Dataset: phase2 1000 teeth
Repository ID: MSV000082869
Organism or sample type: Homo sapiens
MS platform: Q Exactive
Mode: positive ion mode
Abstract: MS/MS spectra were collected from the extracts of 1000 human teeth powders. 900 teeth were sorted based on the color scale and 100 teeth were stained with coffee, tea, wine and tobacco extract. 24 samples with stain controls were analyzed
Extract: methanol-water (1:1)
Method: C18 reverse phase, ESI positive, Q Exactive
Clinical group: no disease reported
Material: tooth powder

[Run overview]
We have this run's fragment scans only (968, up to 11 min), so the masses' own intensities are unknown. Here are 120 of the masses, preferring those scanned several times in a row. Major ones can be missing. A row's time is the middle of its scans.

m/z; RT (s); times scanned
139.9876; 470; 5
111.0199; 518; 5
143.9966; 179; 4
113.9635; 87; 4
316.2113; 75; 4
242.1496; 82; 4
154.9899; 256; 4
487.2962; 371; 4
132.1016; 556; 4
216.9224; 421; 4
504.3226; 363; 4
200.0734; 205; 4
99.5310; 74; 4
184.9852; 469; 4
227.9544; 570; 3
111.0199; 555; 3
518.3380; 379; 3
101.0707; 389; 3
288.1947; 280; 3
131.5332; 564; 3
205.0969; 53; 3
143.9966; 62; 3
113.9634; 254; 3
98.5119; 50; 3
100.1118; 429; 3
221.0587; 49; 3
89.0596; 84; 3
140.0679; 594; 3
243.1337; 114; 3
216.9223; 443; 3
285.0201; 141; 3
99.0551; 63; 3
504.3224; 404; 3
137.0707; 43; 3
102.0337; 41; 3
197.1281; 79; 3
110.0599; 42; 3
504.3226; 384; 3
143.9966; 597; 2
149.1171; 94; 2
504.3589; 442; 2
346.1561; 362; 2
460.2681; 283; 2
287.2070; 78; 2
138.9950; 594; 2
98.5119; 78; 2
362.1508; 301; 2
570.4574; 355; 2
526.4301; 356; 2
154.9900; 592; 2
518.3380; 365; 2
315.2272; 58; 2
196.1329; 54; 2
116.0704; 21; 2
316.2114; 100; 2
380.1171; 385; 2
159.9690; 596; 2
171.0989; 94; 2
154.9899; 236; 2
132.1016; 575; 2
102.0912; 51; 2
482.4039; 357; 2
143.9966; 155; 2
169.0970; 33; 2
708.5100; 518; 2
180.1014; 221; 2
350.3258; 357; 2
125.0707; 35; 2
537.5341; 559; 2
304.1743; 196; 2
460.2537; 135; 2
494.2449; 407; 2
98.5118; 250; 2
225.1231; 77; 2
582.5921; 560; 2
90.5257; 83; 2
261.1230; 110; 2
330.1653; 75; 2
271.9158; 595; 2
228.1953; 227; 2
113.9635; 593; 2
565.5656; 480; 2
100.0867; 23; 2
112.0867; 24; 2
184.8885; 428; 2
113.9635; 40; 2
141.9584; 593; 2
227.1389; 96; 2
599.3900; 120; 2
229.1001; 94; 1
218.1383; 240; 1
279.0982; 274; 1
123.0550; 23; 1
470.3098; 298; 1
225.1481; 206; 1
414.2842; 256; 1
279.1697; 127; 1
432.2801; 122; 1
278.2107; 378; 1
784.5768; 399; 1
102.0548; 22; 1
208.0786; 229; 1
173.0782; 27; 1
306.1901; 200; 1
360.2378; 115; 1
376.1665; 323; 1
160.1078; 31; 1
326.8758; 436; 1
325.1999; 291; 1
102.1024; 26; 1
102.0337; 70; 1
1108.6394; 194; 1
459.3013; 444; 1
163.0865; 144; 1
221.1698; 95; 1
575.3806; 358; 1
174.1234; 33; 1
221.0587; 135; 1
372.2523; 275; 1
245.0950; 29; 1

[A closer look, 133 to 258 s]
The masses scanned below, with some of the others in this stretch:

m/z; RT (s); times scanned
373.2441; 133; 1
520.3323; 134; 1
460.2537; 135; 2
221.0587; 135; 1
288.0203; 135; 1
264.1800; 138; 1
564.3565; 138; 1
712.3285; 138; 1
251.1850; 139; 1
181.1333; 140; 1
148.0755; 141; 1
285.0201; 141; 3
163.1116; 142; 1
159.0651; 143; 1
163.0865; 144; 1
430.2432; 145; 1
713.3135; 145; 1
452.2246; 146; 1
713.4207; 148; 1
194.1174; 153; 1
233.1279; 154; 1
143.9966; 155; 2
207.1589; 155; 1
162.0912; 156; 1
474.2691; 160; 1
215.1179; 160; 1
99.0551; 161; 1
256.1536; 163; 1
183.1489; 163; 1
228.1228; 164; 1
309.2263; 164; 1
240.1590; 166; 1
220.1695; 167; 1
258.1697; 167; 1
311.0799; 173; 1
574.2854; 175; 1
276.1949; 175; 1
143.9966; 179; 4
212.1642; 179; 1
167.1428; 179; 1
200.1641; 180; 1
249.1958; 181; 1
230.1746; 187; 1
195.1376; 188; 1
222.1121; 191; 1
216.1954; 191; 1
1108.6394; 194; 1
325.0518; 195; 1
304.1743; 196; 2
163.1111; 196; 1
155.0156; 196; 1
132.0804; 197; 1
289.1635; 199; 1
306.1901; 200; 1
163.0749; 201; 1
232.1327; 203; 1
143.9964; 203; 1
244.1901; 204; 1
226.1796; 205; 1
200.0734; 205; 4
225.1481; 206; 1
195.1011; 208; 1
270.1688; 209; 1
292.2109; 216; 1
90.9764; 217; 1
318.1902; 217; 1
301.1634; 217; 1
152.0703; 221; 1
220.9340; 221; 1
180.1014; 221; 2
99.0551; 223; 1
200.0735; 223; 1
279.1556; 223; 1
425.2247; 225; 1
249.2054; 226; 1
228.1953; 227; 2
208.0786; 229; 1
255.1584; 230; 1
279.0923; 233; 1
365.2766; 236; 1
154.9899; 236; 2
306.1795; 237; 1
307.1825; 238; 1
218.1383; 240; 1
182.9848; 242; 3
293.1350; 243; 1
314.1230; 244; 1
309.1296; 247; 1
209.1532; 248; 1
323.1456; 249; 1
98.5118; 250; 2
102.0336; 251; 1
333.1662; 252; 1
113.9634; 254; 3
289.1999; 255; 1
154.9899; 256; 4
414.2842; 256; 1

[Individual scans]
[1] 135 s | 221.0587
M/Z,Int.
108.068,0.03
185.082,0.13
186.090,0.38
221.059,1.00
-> Ion C10H10ClN4+, likely [M+H]+ of C10H9ClN4; structure open.
Annotated peaks: 221.059 = precursor | 186.090 = C10H10N4+• | 185.082 = C10H9N4+ (HCl lost)
Ranked candidates for C10H9ClN4 [M+H]+: 4-N-(6-chloropyridazin-3-yl)benzene-1,4-diamine, Nc1ccc(Nc2ccc(Cl)nn2)cc1, p=0.23 | 4-N-(5-chloropyrimidin-2-yl)benzene-1,4-diamine, Nc1ccc(Nc2ncc(Cl)cn2)cc1, p=0.04 | Nc1ccc(Nc2nccc(Cl)n2)cc1 (in silico), p=0.03 | other, p=0.70

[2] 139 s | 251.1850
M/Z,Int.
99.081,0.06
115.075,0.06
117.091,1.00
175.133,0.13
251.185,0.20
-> Ion C12H27O5+, likely [M+H]+ of C12H26O5; structure open. Likely class: Organooxygen compounds.
Annotated peaks: 251.185 = precursor | 175.133 = C9H19O3+ (C3H8O2 lost) | 117.091 = C6H13O2+ | 115.075 = C6H11O2+ | 99.081 = C6H11O+
Ranked candidates for C12H26O5 [M+H]+: CC(O)COCC(C)OC(C)COCC(C)O, p=0.29 | Tetrapropylene glycol, CC(O)COC(C)COC(C)COC(C)CO, p=0.18 | CC(O)COC(C)COCC(C)OCC(C)O, p=0.17 | 1-[2-[2-(2-hydroxypropoxy)propoxy]propoxy]propan-2-ol, CC(O)COCC(C)OCC(C)OCC(C)O, p=0.09 | 3-[3-[3-(3-hydroxypropoxy)propoxy]propoxy]propan-1-ol, OCCCOCCCOCCCOCCCO, p=0.09 | other, p=0.18

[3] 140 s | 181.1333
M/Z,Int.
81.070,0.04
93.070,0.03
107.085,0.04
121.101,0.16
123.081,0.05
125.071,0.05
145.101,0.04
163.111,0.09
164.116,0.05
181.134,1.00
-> The ion is C10H17N2O+.
Annotated peaks: 181.134 = precursor | 125.071 = C6H9N2O+ (C4H8 lost) | 123.081 = C8H11O+ (C2H6N2 lost) | 121.101 = C9H13+ (CH4N2O lost) | 107.085 = C8H11+ (C2H6N2O lost) | 93.070 = C7H9+ (C3H8N2O lost) | 81.070 = C6H9+

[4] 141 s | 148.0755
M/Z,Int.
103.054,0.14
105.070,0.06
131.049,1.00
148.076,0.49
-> The ion is C9H10NO+. Likely class: Cinnamic acids and derivatives.
Annotated peaks: 148.076 = precursor | 131.049 = C9H7O+ (NH3 lost) | 105.070 = C8H9+ (HNCO lost) | 103.054 = C8H7+ (CH3NO lost)

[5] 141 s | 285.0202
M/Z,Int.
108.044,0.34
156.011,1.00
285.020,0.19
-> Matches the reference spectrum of Sulfachloropyridazine. Formula C10H9ClN4O2S, ion [M+H]+, structure c1cc(Cl)nnc1NS(=O)(=O)c1ccc(N)cc1. Class: Benzenoids / Benzene and substituted derivatives.
Annotated peaks: 285.020 = precursor | 156.011 = C6H6NO2S+ (piece *S(=O)(=O)c1ccc(N)cc1) | 108.044 = C6H6NO+

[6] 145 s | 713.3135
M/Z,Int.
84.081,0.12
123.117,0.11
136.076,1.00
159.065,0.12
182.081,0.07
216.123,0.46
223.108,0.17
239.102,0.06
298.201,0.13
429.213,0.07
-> Ion C34H45N6O11+, likely [M+H]+ of C34H44N6O11; structure open. Likely class: Polypeptides.
Annotated peaks: 223.108 = C11H15N2O3+ | 182.081 = C9H12NO3+ | 159.065 = C7H11O4+ | 136.076 = C8H10NO+ | 123.117 = C9H15+ | 84.081 = C5H10N+
Ranked candidates for C34H44N6O11 [M+H]+: CC(C)CC(NC(=O)C1CCC(=O)N1)C(=O)NC(CO)C(=O)NC(Cc1ccc(O)cc1)C(=O)NCC(=O)NC(Cc1ccc(O)cc1)C(=O)O (in silico), p=0.14 | CCC(C)C(NC(=O)C1CCC(=O)N1)C(=O)NC(CO)C(=O)NC(Cc1ccc(O)cc1)C(=O)NCC(=O)NC(Cc1ccc(O)cc1)C(=O)O (in silico), p=0.04 | other, p=0.82

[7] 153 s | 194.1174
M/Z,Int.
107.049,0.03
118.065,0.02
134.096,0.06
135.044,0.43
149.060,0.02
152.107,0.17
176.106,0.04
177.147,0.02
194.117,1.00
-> Ion C11H16NO2+, likely [M+H]+ of C11H15NO2; structure open.
Annotated peaks: 194.117 = precursor | 176.106 = C11H14NO+ (H2O lost) | 152.107 = C9H14NO+ (C2H2O lost) | 149.060 = C9H9O2+ (C2H7N lost) | 135.044 = C8H7O2+ (C3H9N lost) | 134.096 = C9H12N+ (C2H4O2 lost) | 118.065 = C8H8N+ (C3H8O2 lost) | 107.049 = C7H7O+ (C4H9NO lost)
Ranked candidates for C11H15NO2 [M+H]+: 2-phenyl-2-(propylamino)acetic acid, CCCNC(C(=O)O)c1ccccc1, p=0.16 | 2-(5-ethyl-2-pyridinyl)ethyl acetate, CCc1ccc(CCOC(C)=O)nc1 (in silico), p=0.03 | other, p=0.81

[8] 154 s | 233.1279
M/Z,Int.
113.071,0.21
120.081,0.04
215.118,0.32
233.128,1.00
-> Ion C13H17N2O2+, likely [M+H]+ of C13H16N2O2; structure open.
Annotated peaks: 233.128 = precursor | 215.118 = C13H15N2O+ (H2O lost) | 120.081 = C8H10N+ | 113.071 = C5H9N2O+

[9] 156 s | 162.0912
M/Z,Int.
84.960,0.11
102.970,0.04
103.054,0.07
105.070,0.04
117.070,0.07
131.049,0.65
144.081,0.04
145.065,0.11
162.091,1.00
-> The ion is C10H12NO+.
Annotated peaks: 162.091 = precursor | 145.065 = C10H9O+ (NH3 lost) | 144.081 = C10H10N+ (H2O lost) | 131.049 = C9H7O+ (CH5N lost) | 117.070 = C9H9+ (CH3NO lost) | 105.070 = C8H9+ (C2H3NO lost) | 103.054 = C8H7+ (C2H5NO lost)

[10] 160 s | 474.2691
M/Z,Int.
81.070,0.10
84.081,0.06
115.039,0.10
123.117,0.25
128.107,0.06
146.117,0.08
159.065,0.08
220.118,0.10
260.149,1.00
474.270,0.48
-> Ion C23H40NO9+, likely [M+H]+ of C23H39NO9; structure open. Likely class: Carboxylic acids and derivatives.
Annotated peaks: 474.270 = precursor | 260.149 = C12H22NO5+ | 220.118 = C9H18NO5+ | 159.065 = C7H11O4+ | 146.117 = C7H16NO2+ | 128.107 = C7H14NO+ | 123.117 = C9H15+ | 115.039 = C5H7O3+ | 84.081 = C5H10N+ | 81.070 = C6H9+
Ranked candidates for C23H39NO9 [M+H]+: COC(=O)CCC(=O)OCCOCCN1C(C)(C)CC(OC(=O)CCC(=O)OC)CC1(C)C (in silico), p=0.22 | other, p=0.78

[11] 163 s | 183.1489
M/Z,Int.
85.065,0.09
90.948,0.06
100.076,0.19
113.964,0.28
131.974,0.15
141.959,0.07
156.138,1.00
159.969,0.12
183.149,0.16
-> Ion C10H19N2O+, likely [M+H]+ of C10H18N2O; structure open.
Annotated peaks: 183.149 = precursor | 156.138 = C9H18NO+ (HCN lost) | 100.076 = C5H10NO+ (C5H9N lost) | 85.065 = C5H9O+ (C5H10N2 lost)

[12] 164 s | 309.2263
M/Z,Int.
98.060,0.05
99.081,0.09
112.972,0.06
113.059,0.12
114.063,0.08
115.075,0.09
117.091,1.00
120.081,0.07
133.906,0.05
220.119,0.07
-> Ion C15H33O6+, likely [M+H]+ of C15H32O6; structure open. Likely class: Organooxygen compounds.
Annotated peaks: 117.091 = C6H13O2+ | 115.075 = C6H11O2+ | 113.059 = C6H9O2+ | 99.081 = C6H11O+
Ranked candidates for C15H32O6 [M+H]+: PPG (5), CC(O)COC(C)COC(C)COC(C)COC(C)CO, p=0.19 | OCCCOCCCOCCCOCCCOCCCO, p=0.10 | CC(O)COCC(C)OC(C)COCC(C)OC(C)CO, p=0.08 | CC(O)COC(C)COCC(C)OCC(C)OCC(C)O, p=0.05 | CC(O)COCC(C)OCC(C)OCC(C)OCC(C)O (in silico), p=0.03 | other, p=0.55

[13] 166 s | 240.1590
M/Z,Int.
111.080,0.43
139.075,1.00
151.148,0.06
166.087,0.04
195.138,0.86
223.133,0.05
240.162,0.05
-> The ion is C13H22NO3+.
Annotated peaks: 240.162 = precursor | 223.133 = C13H19O3+ (NH3 lost) | 195.138 = C12H19O2+ (CH3NO lost) | 166.087 = C9H12NO2+ (C4H10O lost) | 151.148 = C11H19+ (C2H3NO3 lost) | 139.075 = C8H11O2+ | 111.080 = C7H11O+

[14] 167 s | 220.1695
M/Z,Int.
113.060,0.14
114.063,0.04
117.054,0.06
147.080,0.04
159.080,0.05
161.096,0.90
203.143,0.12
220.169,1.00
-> The ion is C14H22NO+.
Annotated peaks: 220.169 = precursor | 203.143 = C14H19O+ (NH3 lost) | 161.096 = C11H13O+ (C3H9N lost) | 147.080 = C10H11O+ (C4H11N lost)

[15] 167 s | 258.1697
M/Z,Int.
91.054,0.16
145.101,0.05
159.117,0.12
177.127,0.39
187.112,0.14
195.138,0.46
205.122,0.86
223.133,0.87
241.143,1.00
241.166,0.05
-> The ion is C13H24NO4+.
Annotated peaks: 241.143 = C13H21O4+ (NH3 lost) | 223.133 = C13H19O3+ (H2O + NH3 lost) | 205.122 = C13H17O2+ (2 H2O + NH3 lost) | 195.138 = C12H19O2+ (CH5NO2 lost) | 187.112 = C13H15O+ | 177.127 = C12H17O+ | 159.117 = C12H15+ | 145.101 = C11H13+ | 91.054 = C7H7+

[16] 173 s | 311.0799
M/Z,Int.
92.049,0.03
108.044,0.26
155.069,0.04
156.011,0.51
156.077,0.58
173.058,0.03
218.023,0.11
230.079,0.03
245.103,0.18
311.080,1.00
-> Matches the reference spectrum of Sulfadimethoxine. Formula C12H14N4O4S, ion [M+H]+, structure COc1cc(NS(=O)(=O)c2ccc(N)cc2)nc(OC)n1. Belongs to Benzene and substituted derivatives.
Annotated peaks: 311.080 = precursor | 245.103 = C12H13N4O2+ (H2O2S lost) | 218.023 = C6H8N3O4S+ (piece *S(=O)(=O)Nc1cc(OC)nc(OC)n1) | 156.077 = C6H10N3O2+ (piece *Nc1cc(OC)nc(OC)n1) | 156.011 = C6H6NO2S+ (piece *S(=O)(=O)c1ccc(N)cc1) | 108.044 = C6H6NO+ | 92.049 = C6H6N+ (piece *c1ccc(N)cc1)

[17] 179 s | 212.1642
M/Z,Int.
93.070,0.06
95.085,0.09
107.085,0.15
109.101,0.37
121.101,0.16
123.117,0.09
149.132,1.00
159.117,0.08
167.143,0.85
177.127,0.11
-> The ion is C12H22NO2+.
Annotated peaks: 177.127 = C12H17O+ (H2O + NH3 lost) | 167.143 = C11H19O+ (CH3NO lost) | 159.117 = C12H15+ (2 H2O + NH3 lost) | 149.132 = C11H17+ (CH5NO2 lost) | 123.117 = C9H15+ (C3H7NO2 lost) | 121.101 = C9H13+ (C3H9NO2 lost) | 109.101 = C8H13+ | 107.085 = C8H11+ | 95.085 = C7H11+ | 93.070 = C7H9+

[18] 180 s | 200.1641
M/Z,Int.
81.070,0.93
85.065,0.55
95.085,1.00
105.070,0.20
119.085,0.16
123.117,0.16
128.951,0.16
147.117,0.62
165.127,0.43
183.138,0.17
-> The ion is C11H22NO2+.
Annotated peaks: 183.138 = C11H19O2+ (NH3 lost) | 165.127 = C11H17O+ (H2O + NH3 lost) | 147.117 = C11H15+ (2 H2O + NH3 lost) | 123.117 = C9H15+ (C2H7NO2 lost) | 119.085 = C9H11+ | 105.070 = C8H9+ | 95.085 = C7H11+ | 85.065 = C5H9O+ | 81.070 = C6H9+

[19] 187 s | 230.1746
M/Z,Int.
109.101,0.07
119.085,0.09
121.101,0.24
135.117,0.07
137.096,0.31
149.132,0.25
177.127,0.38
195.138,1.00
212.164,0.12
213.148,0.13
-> Ion C12H24NO3+, likely [M+NH4]+ of C12H20O3; structure open. Likely class: Lactones.
Annotated peaks: 213.148 = C12H21O3+ (NH3 lost) | 212.164 = C12H22NO2+ (H2O lost) | 195.138 = C12H19O2+ (H2O + NH3 lost) | 177.127 = C12H17O+ (2 H2O + NH3 lost) | 149.132 = C11H17+ | 137.096 = C9H13O+ | 135.117 = C10H15+ | 121.101 = C9H13+ | 119.085 = C9H11+ | 109.101 = C8H13+

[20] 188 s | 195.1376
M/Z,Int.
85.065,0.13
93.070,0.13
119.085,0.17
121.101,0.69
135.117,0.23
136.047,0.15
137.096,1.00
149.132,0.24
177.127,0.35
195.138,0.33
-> Appears at about the same time as scan 19, and the two masses fit one molecule, C12H20O3, as [M+NH4]+ there and [M+H-H2O]+ here. So this ion is probably C12H19O2+.
Annotated peaks: 195.138 = precursor | 177.127 = C12H17O+ (H2O lost) | 149.132 = C11H17+ (CH2O2 lost) | 137.096 = C9H13O+ (C3H6O lost) | 135.117 = C10H15+ (C2H4O2 lost) | 121.101 = C9H13+ (C3H6O2 lost) | 119.085 = C9H11+ (C3H8O2 lost) | 93.070 = C7H9+ | 85.065 = C5H9O+

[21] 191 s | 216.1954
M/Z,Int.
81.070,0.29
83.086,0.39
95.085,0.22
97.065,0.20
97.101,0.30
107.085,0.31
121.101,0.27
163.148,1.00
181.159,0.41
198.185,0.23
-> The ion is C12H26NO2+.
Annotated peaks: 198.185 = C12H24NO+ (H2O lost) | 181.159 = C12H21O+ (H2O + NH3 lost) | 163.148 = C12H19+ (2 H2O + NH3 lost) | 121.101 = C9H13+ | 107.085 = C8H11+ | 97.101 = C7H13+ | 97.065 = C6H9O+ | 95.085 = C7H11+ | 83.086 = C6H11+ | 81.070 = C6H9+

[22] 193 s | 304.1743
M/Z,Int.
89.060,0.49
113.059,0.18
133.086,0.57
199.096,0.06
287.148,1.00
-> The ion is C14H26NO6+.
Annotated peaks: 287.148 = C14H23O6+ (NH3 lost) | 199.096 = C10H15O4+ | 133.086 = C6H13O3+ | 113.059 = C6H9O2+ | 89.060 = C4H9O2+

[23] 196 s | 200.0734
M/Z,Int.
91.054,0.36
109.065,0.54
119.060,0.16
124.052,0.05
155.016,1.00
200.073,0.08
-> The ion is C9H14NO2S+. Likely class: Benzene and substituted derivatives.
Annotated peaks: 200.073 = precursor | 155.016 = C7H7O2S+ (C2H7N lost) | 109.065 = C7H9O+ (C2H5NOS lost) | 91.054 = C7H7+

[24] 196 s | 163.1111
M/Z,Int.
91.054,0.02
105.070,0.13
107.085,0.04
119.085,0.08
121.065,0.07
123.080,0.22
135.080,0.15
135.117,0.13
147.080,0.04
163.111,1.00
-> The ion is C11H15O+.
Annotated peaks: 163.111 = precursor | 147.080 = C10H11O+ (CH4 lost) | 135.117 = C10H15+ (CO lost) | 135.080 = C9H11O+ (C2H4 lost) | 123.080 = C8H11O+ (C3H4 lost) | 121.065 = C8H9O+ (C3H6 lost) | 119.085 = C9H11+ (C2H4O lost) | 107.085 = C8H11+ (C3H4O lost) | 105.070 = C8H9+ (C3H6O lost) | 91.054 = C7H7+ (C4H8O lost)

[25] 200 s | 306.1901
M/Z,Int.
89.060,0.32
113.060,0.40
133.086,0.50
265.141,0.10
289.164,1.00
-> Ion formula probably C14H28NO6+.
Annotated peaks: 289.164 = C14H25O6+ (NH3 lost) | 133.086 = C6H13O3+ | 113.060 = C6H9O2+ | 89.060 = C4H9O2+

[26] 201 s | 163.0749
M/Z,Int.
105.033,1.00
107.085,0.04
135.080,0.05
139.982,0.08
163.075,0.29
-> The ion is C10H11O2+.
Annotated peaks: 163.075 = precursor | 135.080 = C9H11O+ (CO lost) | 107.085 = C8H11+ (C2O2 lost) | 105.033 = C7H5O+ (C3H6O lost)

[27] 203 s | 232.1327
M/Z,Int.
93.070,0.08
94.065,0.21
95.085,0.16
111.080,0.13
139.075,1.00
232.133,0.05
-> Ion C14H18NO2+, likely [M+H]+ of C14H17NO2; structure open. Likely class: Benzene and substituted derivatives.
Annotated peaks: 232.133 = precursor | 139.075 = C8H11O2+ (C6H7N lost) | 111.080 = C7H11O+ | 95.085 = C7H11+ | 94.065 = C6H8N+ | 93.070 = C7H9+
Ranked candidates for C14H17NO2 [M+H]+: 6-ethyl-N-phenyl-3,4-dihydro-2H-pyran-5-carboxamide, CCC1=C(C(=O)Nc2ccccc2)CCCO1, p=0.13 | O=C(CC1CCCCC1=O)Nc1ccccc1 (in silico), p=0.10 | other, p=0.77

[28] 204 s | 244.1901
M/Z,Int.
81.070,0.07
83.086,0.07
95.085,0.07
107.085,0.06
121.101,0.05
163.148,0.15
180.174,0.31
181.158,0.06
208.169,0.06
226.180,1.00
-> Ion C13H26NO3+, likely [M+H]+ of C13H25NO3; structure open. Likely class: Fatty Acyls.
Annotated peaks: 226.180 = C13H24NO2+ (H2O lost) | 208.169 = C13H22NO+ (2 H2O lost) | 181.158 = C12H21O+ (CH5NO2 lost) | 180.174 = C12H22N+ (CH2O2 + H2O lost) | 163.148 = C12H19+ | 121.101 = C9H13+ | 107.085 = C8H11+ | 95.085 = C7H11+ | 83.086 = C6H11+ | 81.070 = C6H9+
Ranked candidates for C13H25NO3 [M+H]+: 13-amino-13-oxotridecanoic acid, NC(=O)CCCCCCCCCCCC(=O)O (in silico), p=0.21 | other, p=0.79

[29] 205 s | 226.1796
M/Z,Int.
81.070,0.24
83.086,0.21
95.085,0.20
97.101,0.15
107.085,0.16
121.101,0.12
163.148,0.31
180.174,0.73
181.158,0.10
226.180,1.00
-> Elutes with scan 28, and the two masses fit one molecule, C13H25NO3, as [M+H]+ there and [M+H-H2O]+ here. The ion is then C13H24NO2+.
Annotated peaks: 226.180 = precursor | 181.158 = C12H21O+ (CH3NO lost) | 180.174 = C12H22N+ (CH2O2 lost) | 163.148 = C12H19+ (CH5NO2 lost) | 121.101 = C9H13+ | 107.085 = C8H11+ | 97.101 = C7H13+ | 95.085 = C7H11+ | 83.086 = C6H11+ | 81.070 = C6H9+

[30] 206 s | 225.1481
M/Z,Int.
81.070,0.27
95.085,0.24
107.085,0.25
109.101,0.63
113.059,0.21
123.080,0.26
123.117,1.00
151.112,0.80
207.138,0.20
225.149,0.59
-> Ion C13H21O3+, likely [M+H]+ of C13H20O3; structure open.
Annotated peaks: 225.149 = precursor | 207.138 = C13H19O2+ (H2O lost) | 151.112 = C10H15O+ (C3H6O2 lost) | 123.117 = C9H15+ | 123.080 = C8H11O+ | 113.059 = C6H9O2+ | 109.101 = C8H13+ | 107.085 = C8H11+ | 95.085 = C7H11+ | 81.070 = C6H9+

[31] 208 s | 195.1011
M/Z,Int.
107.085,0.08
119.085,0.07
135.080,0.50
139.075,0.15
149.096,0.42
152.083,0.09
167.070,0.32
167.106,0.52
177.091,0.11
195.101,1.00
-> Ion C11H15O3+, likely [M+H]+ of C11H14O3; structure open.
Annotated peaks: 195.101 = precursor | 177.091 = C11H13O2+ (H2O lost) | 167.106 = C10H15O2+ (CO lost) | 167.070 = C9H11O3+ (C2H4 lost) | 152.083 = C9H12O2+• | 149.096 = C10H13O+ (CH2O2 lost) | 139.075 = C8H11O2+ (C3H4O lost) | 135.080 = C9H11O+ (C2H4O2 lost) | 119.085 = C9H11+ (C2H4O3 lost) | 107.085 = C8H11+ (C3H4O3 lost)

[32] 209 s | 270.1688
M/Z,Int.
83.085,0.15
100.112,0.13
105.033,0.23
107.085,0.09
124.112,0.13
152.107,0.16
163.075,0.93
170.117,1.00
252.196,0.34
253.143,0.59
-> The ion is C14H24NO4+.
Annotated peaks: 253.143 = C14H21O4+ (NH3 lost) | 170.117 = C9H16NO2+ | 152.107 = C9H14NO+ | 107.085 = C8H11+ | 105.033 = C7H5O+ | 83.085 = C6H11+

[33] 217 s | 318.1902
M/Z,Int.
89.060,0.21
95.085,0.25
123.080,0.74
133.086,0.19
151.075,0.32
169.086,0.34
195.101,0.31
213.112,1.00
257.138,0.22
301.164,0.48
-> Ion C15H28NO6+, likely [M+NH4]+ of C15H24O6; structure open.
Annotated peaks: 301.164 = C15H25O6+ (NH3 lost) | 257.138 = C13H21O5+ (C2H7NO lost) | 213.112 = C11H17O4+ | 169.086 = C9H13O3+ | 151.075 = C9H11O2+ | 133.086 = C6H13O3+ | 123.080 = C8H11O+ | 95.085 = C7H11+ | 89.060 = C4H9O2+

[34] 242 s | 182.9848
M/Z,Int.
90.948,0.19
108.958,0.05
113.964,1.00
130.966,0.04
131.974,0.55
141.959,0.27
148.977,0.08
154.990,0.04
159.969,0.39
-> Likely inorganic or metal-containing ion.

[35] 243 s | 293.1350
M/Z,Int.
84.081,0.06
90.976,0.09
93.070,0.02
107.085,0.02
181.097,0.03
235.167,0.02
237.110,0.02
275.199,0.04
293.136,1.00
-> Small ions: 107.085 C8H11+, 93.070 C7H9+, 84.081 C5H10N+. Often a marker: 84.081 (lysine or pipecolate immonium); isomers are possible.

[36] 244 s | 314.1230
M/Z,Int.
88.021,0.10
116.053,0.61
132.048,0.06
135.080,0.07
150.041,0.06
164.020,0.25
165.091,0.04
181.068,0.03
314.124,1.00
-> Tentative formulas, best first: C15H24NO2S2+, score 0.68. If right, neutral C15H23NO2S2, [M+H]+. Under C15H24NO2S2+: peaks explained: 181.068 C10H13OS+, 165.091 C10H13O2+, 164.020 C5H10NOS2+, 150.041 C5H12NS2+, 135.080 C9H11O+, 132.048 C5H10NOS+, 116.053 C5H10NS+, 88.021 C3H6NS+.

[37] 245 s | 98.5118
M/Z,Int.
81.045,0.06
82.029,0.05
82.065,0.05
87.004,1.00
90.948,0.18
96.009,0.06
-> Not annotated.

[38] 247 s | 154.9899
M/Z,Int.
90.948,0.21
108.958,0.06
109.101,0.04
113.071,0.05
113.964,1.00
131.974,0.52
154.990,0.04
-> Likely inorganic or metal-containing ion.

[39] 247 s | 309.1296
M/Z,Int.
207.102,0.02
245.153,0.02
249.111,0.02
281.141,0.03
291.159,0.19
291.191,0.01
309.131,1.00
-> Ion formula probably C14H22NaO6+. This ion alone may not settle the call.

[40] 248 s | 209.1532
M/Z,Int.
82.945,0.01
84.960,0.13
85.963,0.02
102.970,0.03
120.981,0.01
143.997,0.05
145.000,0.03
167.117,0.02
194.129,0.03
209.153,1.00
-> The ion is C13H21O2+. This scan alone may not settle the call.

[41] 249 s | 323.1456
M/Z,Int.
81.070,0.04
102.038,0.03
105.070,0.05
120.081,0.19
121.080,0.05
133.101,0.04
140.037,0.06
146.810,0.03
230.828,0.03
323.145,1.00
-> Small ions: 133.101 C10H13+, 120.081 C8H10N+, 105.070 C8H9+, 81.070 C6H9+. Often a marker: 120.081 (phenylalanine immonium); isomers are possible. Tentative formulas, best first: C13H27N2O3S2+, score 0.13.

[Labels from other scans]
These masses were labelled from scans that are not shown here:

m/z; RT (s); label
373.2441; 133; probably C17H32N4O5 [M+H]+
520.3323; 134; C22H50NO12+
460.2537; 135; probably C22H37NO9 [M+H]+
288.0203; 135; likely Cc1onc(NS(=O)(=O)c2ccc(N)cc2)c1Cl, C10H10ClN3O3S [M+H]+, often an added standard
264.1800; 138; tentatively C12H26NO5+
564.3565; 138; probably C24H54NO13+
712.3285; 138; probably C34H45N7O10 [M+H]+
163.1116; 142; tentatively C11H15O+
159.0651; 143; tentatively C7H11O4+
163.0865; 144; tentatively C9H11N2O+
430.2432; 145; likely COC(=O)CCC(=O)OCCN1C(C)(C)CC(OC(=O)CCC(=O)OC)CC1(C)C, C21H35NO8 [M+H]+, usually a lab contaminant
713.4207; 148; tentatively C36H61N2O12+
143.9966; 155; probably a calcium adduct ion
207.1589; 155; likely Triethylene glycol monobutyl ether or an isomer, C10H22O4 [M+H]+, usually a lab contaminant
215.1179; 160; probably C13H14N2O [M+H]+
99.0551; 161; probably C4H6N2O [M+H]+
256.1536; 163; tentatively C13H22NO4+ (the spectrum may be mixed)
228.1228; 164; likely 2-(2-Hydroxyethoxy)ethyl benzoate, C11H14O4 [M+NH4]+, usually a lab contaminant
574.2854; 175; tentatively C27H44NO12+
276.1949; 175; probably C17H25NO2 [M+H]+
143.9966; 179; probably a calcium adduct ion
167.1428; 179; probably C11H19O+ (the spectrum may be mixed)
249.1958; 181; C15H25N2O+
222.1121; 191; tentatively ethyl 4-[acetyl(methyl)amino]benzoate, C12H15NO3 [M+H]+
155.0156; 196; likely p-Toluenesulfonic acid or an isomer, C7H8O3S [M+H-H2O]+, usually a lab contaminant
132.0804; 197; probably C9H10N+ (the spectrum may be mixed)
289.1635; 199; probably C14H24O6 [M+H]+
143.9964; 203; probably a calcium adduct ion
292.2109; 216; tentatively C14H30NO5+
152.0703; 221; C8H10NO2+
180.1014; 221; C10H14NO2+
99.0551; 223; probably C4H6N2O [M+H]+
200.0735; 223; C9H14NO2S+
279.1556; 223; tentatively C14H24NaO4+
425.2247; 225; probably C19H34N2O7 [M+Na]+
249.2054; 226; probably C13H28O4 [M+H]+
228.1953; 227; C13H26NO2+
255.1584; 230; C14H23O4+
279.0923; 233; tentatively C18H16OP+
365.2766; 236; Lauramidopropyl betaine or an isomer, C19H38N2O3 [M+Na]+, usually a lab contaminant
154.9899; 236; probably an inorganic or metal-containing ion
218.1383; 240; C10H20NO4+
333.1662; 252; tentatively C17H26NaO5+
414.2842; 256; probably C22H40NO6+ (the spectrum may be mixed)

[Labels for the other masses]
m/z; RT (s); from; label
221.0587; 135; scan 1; probably C10H9ClN4 [M+H]+
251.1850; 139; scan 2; probably C12H26O5 [M+H]+
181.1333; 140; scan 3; C10H17N2O+
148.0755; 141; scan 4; C9H10NO+
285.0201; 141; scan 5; putatively Sulfachloropyridazine, C10H9ClN4O2S [M+H]+, often an added standard
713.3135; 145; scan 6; probably C34H44N6O11 [M+H]+
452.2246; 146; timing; probably [M+Na]+ of the molecule that gives 430.2432 (C21H35NO8), usually a lab contaminant
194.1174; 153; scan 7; probably C11H15NO2 [M+H]+
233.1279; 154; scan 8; probably C13H16N2O2 [M+H]+
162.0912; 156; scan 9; C10H12NO+
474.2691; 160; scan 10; probably C23H39NO9 [M+H]+
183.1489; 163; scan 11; probably C10H18N2O [M+H]+
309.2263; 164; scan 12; probably C15H32O6 [M+H]+
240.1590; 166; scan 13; C13H22NO3+
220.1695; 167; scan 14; C14H22NO+
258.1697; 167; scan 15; C13H24NO4+
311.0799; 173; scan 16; putatively Sulfadimethoxine, C12H14N4O4S [M+H]+, often an added standard
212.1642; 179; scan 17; C12H22NO2+
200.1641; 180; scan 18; C11H22NO2+
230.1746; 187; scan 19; probably C12H20O3 [M+NH4]+
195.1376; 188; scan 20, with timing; probably [M+H-H2O]+ of the molecule that gives 230.1746 (C12H20O3)
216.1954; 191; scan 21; C12H26NO2+
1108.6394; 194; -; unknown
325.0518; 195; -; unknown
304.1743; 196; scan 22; C14H26NO6+
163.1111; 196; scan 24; C11H15O+
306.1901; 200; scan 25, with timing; probably [M+NH4]+ of the molecule that gives 289.1635 (C14H24O6)
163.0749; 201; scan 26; C10H11O2+
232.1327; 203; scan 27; probably C14H17NO2 [M+H]+
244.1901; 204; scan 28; probably C13H25NO3 [M+H]+
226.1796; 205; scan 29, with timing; probably [M+H-H2O]+ of the molecule that gives 244.1901 (C13H25NO3)
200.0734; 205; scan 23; C9H14NO2S+
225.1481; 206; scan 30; probably C13H20O3 [M+H]+
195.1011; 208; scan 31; probably C11H14O3 [M+H]+
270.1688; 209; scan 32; C14H24NO4+
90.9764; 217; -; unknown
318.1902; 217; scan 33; probably C15H24O6 [M+NH4]+
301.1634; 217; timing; probably [M+H]+ of the molecule that gives 318.1902 (C15H24O6)
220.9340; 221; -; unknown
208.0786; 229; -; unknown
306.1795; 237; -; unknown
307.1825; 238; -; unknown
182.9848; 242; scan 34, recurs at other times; probably an inorganic or metal-containing ion (perhaps background, or a peak's tail)
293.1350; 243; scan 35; unknown
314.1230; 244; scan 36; unknown
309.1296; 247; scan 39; tentatively C14H22NaO6+
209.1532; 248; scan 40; probably C13H21O2+
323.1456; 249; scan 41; unknown
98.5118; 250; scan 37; unknown
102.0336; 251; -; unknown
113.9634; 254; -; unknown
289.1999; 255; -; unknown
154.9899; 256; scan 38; probably an inorganic or metal-containing ion

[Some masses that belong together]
- At 145 s, 2 masses probably come from one molecule, likely COC(=O)CCC(=O)OCCN1C(C)(C)CC(OC(=O)CCC(=O)OC)CC1(C)C (C21H35NO8), usually a lab contaminant: 430.2432 [M+H]+ and 452.2246 [M+Na]+.
- At 187 s, 2 masses probably come from one molecule, C12H20O3: 230.1746 [M+NH4]+ and 195.1376 [M+H-H2O]+.
- At 199 s, 2 masses probably come from one molecule, C14H24O6: 289.1635 [M+H]+ and 306.1901 [M+NH4]+.
- At 204 s, 2 masses probably come from one molecule, C13H25NO3: 244.1901 [M+H]+ and 226.1796 [M+H-H2O]+.
- At 217 s, 2 masses probably come from one molecule, C15H24O6: 318.1902 [M+NH4]+ and 301.1634 [M+H]+.